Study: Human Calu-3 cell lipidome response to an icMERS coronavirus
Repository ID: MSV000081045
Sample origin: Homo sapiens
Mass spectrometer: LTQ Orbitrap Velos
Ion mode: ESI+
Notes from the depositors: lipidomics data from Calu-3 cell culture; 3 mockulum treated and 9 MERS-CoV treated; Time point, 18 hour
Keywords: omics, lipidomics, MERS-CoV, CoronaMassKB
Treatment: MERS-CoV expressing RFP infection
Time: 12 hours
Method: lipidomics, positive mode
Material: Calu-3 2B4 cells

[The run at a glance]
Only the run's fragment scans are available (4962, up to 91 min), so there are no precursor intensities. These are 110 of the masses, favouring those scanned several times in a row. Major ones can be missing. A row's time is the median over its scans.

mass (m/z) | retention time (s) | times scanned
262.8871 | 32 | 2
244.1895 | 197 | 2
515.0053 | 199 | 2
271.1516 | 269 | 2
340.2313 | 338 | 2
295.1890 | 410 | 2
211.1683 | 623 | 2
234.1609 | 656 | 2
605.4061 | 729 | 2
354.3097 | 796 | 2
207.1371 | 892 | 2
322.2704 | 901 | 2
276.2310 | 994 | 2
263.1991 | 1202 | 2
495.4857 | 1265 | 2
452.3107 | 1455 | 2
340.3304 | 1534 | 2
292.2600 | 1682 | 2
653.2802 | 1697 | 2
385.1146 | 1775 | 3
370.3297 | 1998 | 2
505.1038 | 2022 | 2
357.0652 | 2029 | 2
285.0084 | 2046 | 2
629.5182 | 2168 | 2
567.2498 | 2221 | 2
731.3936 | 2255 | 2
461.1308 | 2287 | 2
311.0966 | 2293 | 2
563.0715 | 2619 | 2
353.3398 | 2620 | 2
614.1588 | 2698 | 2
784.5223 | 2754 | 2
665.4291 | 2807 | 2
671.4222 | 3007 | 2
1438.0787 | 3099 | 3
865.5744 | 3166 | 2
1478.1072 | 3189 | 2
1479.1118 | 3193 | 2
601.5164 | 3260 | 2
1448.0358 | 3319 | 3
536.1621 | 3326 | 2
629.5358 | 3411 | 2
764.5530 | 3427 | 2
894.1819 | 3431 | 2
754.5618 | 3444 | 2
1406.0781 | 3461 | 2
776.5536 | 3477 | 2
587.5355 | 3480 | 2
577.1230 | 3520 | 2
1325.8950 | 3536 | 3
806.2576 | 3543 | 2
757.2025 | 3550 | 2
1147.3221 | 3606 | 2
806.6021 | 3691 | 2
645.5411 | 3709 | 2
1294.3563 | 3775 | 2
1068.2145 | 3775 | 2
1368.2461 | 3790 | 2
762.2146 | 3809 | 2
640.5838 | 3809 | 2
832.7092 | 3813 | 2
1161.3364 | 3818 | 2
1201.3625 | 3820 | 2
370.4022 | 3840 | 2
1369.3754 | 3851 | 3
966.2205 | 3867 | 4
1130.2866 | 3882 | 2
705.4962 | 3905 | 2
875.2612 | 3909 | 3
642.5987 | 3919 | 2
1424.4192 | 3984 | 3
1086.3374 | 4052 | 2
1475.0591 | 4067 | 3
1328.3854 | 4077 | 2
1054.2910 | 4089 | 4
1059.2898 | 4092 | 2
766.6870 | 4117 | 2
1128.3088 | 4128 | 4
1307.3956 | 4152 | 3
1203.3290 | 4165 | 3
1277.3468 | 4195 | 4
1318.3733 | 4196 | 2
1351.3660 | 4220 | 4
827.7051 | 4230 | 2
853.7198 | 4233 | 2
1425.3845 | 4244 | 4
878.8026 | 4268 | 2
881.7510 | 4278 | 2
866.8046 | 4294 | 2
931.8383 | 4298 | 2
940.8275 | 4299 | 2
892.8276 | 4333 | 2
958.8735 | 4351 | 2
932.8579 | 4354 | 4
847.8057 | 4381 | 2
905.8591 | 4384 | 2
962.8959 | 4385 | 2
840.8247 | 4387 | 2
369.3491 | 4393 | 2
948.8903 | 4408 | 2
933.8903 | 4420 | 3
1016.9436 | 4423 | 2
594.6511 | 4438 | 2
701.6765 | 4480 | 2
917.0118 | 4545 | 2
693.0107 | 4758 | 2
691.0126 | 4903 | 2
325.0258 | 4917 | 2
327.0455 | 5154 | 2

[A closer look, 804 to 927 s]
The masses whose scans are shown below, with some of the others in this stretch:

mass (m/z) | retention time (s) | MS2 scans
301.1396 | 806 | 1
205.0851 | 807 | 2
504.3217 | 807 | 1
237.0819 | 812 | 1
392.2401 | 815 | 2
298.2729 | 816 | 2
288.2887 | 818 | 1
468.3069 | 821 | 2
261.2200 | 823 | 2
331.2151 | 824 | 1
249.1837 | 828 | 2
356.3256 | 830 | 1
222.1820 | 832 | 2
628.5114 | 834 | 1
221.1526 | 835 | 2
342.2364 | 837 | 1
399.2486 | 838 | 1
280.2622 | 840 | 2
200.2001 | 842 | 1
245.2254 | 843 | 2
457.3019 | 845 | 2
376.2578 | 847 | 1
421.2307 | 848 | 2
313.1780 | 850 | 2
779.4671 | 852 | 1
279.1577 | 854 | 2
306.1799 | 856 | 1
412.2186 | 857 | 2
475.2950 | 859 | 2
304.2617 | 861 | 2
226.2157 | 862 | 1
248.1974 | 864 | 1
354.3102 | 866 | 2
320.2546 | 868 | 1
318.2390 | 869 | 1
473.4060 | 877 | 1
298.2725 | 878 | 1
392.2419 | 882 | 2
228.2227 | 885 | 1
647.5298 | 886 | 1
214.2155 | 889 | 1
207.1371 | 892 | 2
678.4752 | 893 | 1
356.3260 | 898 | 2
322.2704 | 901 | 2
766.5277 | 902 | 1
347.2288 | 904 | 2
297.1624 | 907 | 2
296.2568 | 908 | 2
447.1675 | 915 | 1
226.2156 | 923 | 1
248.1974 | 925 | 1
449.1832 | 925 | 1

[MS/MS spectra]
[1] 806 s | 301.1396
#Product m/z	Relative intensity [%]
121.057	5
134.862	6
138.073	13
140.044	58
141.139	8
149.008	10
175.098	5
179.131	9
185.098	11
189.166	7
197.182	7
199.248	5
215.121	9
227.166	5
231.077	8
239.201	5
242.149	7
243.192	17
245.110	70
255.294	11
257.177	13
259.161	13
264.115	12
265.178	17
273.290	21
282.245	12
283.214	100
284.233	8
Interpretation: Best ion formula, uncertain: C16H22NaO4+. Some main peaks are unassigned, so the spectrum may be mixed.

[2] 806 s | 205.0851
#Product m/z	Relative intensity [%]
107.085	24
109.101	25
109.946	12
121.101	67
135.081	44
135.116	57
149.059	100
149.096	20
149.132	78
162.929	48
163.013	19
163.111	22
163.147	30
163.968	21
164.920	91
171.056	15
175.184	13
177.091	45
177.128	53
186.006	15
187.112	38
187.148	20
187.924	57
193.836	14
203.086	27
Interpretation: Ion formula C12H13O3+; adduct and structure open. This scan alone may not settle the call.

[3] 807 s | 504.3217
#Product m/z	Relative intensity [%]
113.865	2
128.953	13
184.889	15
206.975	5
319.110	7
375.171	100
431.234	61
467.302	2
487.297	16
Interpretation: Best ion formula, uncertain: C29H47NO4P+.
Assigned peaks:
- m/z 487.297 C29H44O4P+ loss of NH3
- m/z 431.234 C25H36O4P+ loss of C4H11N
- m/z 375.171 C21H28O4P+ loss of C8H19N
- m/z 319.110 C17H20O4P+ loss of C12H27N
Ranked candidates for C29H43O4P [M+NH4]+:
- CC(C)(C)c1cc2c(c(C(C)(C)C)c1)OP(=O)(O)Oc1c(cc(C(C)(C)C)cc1C(C)(C)C)C2 (47%)
- other (53%)

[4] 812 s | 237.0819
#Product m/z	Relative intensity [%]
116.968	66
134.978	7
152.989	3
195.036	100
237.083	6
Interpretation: Likely inorganic or metal-containing ion.

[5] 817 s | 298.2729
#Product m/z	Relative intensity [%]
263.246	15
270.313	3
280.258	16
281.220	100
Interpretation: Ion formula C18H36NO2+; adduct and structure open. This scan alone may not settle the call. Some main peaks are unassigned, so the spectrum may be mixed.

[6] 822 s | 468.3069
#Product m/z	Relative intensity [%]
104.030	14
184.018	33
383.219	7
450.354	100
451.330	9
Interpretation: Best ion formula, uncertain: C22H47NO7P+. This scan alone may not settle the call. Some main peaks are unassigned, so the spectrum may be mixed.

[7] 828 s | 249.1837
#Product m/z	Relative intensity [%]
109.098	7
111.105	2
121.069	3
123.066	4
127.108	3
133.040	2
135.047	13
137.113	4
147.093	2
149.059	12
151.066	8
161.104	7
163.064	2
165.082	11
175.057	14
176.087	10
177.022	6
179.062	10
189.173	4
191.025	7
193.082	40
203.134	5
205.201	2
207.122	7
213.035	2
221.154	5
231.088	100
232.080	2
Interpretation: Ion formula C16H25O2+; adduct and structure open. This scan alone may not settle the call. Some main peaks are unassigned, so the spectrum may be mixed.

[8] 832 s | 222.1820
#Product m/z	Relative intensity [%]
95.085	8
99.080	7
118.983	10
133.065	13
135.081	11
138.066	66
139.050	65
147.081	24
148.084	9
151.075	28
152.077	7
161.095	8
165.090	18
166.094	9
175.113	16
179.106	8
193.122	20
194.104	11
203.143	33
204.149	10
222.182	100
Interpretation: Ion formula C12H25NNaO+; adduct and structure open. This ion alone may not settle the call.

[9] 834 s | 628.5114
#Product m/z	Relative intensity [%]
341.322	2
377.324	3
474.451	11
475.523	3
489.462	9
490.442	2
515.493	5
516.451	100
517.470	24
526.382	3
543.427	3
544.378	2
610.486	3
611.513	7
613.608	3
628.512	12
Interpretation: Ranked ion formulas (unconfirmed): C36H70NO7+ 0.59.

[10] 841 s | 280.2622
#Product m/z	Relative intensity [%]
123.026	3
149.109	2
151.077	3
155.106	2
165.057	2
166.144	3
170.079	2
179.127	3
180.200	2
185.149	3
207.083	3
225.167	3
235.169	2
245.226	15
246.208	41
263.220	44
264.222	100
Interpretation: Best ion formula, uncertain: C18H34NO+. Some main peaks are unassigned, so the spectrum may be mixed.

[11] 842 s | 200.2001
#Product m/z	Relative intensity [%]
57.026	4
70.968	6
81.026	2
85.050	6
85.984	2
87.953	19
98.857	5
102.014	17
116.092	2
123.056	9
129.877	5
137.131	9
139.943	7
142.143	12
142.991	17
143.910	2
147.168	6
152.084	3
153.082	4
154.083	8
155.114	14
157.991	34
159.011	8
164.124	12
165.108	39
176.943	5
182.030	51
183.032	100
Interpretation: Best ion formula, uncertain: C12H26NO+. Some main peaks are unassigned, so the spectrum may be mixed.

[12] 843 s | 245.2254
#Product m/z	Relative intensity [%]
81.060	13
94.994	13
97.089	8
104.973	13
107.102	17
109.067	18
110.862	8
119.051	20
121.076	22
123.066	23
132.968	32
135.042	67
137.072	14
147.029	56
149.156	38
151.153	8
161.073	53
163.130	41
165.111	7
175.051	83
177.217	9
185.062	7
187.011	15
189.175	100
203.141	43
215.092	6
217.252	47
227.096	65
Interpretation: Ion formula C18H29+; adduct and structure open. This scan alone may not settle the call. Some main peaks are unassigned, so the spectrum may be mixed.

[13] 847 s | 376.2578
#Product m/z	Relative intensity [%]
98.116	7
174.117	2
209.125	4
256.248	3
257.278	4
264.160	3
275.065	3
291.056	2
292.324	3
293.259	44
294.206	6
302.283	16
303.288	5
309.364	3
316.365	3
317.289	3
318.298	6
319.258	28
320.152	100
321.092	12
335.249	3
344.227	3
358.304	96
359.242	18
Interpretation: Best ion formula, uncertain: C21H34N3O3+. This scan alone may not settle the call.

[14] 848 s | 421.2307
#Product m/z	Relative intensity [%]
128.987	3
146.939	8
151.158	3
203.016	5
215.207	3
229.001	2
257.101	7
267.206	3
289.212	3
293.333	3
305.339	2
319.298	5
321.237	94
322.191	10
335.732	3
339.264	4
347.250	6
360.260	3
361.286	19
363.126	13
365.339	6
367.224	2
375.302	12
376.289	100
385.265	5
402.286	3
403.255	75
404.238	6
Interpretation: Ion formula C18H39NaO7P+; adduct and structure open. This scan alone may not settle the call.

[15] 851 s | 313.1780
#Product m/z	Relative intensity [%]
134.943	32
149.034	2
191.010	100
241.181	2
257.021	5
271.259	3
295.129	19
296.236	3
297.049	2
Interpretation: Ion formula C20H25O3+; adduct and structure open. This scan alone may not settle the call. Some main peaks are unassigned, so the spectrum may be mixed.

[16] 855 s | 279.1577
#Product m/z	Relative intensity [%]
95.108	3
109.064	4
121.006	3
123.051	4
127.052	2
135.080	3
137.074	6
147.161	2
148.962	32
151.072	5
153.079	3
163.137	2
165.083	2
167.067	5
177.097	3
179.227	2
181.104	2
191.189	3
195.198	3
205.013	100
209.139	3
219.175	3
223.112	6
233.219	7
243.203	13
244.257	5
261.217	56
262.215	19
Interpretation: Best ion formula, uncertain: C16H23O4+. Some main peaks are unassigned, so the spectrum may be mixed.

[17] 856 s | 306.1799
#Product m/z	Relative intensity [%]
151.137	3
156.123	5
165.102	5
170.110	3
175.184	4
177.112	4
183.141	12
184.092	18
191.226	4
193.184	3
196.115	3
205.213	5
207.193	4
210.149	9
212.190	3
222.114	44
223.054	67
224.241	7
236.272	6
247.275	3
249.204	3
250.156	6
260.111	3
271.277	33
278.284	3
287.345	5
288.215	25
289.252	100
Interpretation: Best ion formula, uncertain: C16H24N3O3+. This scan alone may not settle the call. Some main peaks are unassigned, so the spectrum may be mixed.

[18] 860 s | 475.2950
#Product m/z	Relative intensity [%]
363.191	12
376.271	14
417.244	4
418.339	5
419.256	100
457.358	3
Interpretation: Ion formula C28H44O4P+; adduct and structure open. This scan alone may not settle the call. Some main peaks are unassigned, so the spectrum may be mixed.

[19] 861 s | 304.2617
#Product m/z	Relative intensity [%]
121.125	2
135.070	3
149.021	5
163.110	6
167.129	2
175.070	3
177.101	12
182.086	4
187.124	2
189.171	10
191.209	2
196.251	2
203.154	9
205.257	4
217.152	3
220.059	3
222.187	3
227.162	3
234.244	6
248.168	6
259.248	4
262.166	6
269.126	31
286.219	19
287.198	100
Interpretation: Ion formula C20H34NO+; adduct and structure open. This scan alone may not settle the call. Some main peaks are unassigned, so the spectrum may be mixed.

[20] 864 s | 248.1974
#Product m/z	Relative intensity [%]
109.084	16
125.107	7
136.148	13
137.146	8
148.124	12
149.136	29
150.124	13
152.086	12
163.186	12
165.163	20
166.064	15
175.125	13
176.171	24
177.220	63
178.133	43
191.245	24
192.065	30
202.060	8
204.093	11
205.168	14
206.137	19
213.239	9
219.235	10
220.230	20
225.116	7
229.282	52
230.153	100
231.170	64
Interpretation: Best ion formula, uncertain: C14H27NNaO+. This ion alone may not settle the call. Some main peaks are unassigned, so the spectrum may be mixed.

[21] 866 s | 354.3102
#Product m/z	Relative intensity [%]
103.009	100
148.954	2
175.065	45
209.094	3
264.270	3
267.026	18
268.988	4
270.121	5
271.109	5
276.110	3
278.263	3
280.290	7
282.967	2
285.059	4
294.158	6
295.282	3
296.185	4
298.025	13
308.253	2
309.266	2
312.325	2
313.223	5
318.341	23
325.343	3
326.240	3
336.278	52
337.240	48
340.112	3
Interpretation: Likely siloxane background ion. This scan alone may not settle the call.

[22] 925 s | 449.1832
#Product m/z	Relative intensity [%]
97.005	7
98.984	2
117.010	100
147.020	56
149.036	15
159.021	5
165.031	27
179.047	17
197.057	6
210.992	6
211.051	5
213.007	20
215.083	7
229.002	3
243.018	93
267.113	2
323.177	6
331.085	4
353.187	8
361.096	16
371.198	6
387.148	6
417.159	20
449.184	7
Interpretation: Best ion formula, uncertain: C20H35O7P2+.
Assigned peaks:
- m/z 449.184 precursor
- m/z 417.159 C19H31O6P2+ loss of CH4O
- m/z 387.148 C18H29O5P2+ loss of C2H6O2
- m/z 361.096 C15H23O6P2+ loss of C5H12O
- m/z 353.187 C19H30O4P+ loss of CH5O3P
- m/z 331.085 C14H21O5P2+ loss of C6H14O2
- m/z 323.177 C18H28O3P+ loss of C2H7O4P
- m/z 243.018 C6H13O6P2+
- m/z 215.083 C10H16O3P+
- m/z 213.007 C5H11O5P2+
- m/z 211.051 C10H12O3P+
- m/z 210.992 C5H9O5P2+
- m/z 179.047 C6H12O4P+
- m/z 165.031 C5H10O4P+
- m/z 159.021 C6H8O3P+
- m/z 149.036 C5H10O3P+
- m/z 147.020 C5H8O3P+
- m/z 97.005 CH6O3P+

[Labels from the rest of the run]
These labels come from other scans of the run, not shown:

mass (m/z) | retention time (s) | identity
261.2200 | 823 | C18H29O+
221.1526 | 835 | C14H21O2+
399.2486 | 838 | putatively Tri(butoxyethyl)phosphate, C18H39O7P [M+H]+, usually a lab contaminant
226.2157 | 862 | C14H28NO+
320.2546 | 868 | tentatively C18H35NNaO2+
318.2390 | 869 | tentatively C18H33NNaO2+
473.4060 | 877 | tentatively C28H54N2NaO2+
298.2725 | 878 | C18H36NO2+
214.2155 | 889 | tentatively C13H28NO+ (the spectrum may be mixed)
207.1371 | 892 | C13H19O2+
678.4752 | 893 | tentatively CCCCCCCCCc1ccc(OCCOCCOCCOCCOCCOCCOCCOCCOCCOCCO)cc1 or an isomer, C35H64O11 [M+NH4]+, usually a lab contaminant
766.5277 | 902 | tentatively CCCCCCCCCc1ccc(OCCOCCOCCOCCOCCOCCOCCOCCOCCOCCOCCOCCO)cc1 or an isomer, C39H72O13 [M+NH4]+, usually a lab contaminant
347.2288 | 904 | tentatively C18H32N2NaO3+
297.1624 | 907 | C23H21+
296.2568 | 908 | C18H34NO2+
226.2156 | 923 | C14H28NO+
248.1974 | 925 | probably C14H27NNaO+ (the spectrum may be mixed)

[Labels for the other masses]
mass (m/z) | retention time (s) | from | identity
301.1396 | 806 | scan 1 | tentatively C16H22NaO4+ (the spectrum may be mixed)
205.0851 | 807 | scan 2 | probably C12H13O3+
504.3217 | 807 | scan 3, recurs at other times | tentatively C29H47NO4P+ (perhaps background, or a peak's tail)
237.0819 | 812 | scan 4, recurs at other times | probably an inorganic or metal-containing ion (perhaps background, or a peak's tail)
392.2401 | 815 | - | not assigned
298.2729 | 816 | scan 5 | probably C18H36NO2+ (the spectrum may be mixed)
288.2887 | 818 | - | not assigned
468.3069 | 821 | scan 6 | tentatively C22H47NO7P+ (the spectrum may be mixed)
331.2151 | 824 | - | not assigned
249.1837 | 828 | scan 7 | probably C16H25O2+ (the spectrum may be mixed)
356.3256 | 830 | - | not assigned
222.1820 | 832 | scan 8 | probably C12H25NNaO+
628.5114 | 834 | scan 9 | not assigned
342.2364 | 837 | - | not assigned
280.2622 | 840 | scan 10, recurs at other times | tentatively C18H34NO+ (the spectrum may be mixed) (perhaps background, or a peak's tail)
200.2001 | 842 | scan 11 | tentatively C12H26NO+ (the spectrum may be mixed)
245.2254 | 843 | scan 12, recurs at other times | probably C18H29+ (the spectrum may be mixed) (perhaps background, or a peak's tail)
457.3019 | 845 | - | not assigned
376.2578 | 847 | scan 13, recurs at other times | tentatively C21H34N3O3+ (perhaps background, or a peak's tail)
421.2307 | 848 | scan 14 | probably C18H39NaO7P+
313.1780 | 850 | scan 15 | probably C20H25O3+ (the spectrum may be mixed)
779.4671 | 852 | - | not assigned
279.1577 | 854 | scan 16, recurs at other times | tentatively C16H23O4+ (the spectrum may be mixed) (perhaps background, or a peak's tail)
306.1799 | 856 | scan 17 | tentatively C16H24N3O3+ (the spectrum may be mixed)
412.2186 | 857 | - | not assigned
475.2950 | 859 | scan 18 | probably C28H44O4P+ (the spectrum may be mixed)
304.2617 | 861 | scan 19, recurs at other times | probably C20H34NO+ (the spectrum may be mixed) (perhaps background, or a peak's tail)
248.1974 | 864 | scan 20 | tentatively C14H27NNaO+ (the spectrum may be mixed)
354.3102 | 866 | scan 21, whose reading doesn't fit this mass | not assigned
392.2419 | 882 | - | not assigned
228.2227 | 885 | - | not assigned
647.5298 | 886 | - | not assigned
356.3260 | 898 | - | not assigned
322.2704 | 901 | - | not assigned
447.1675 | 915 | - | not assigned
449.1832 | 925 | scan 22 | tentatively C20H35O7P2+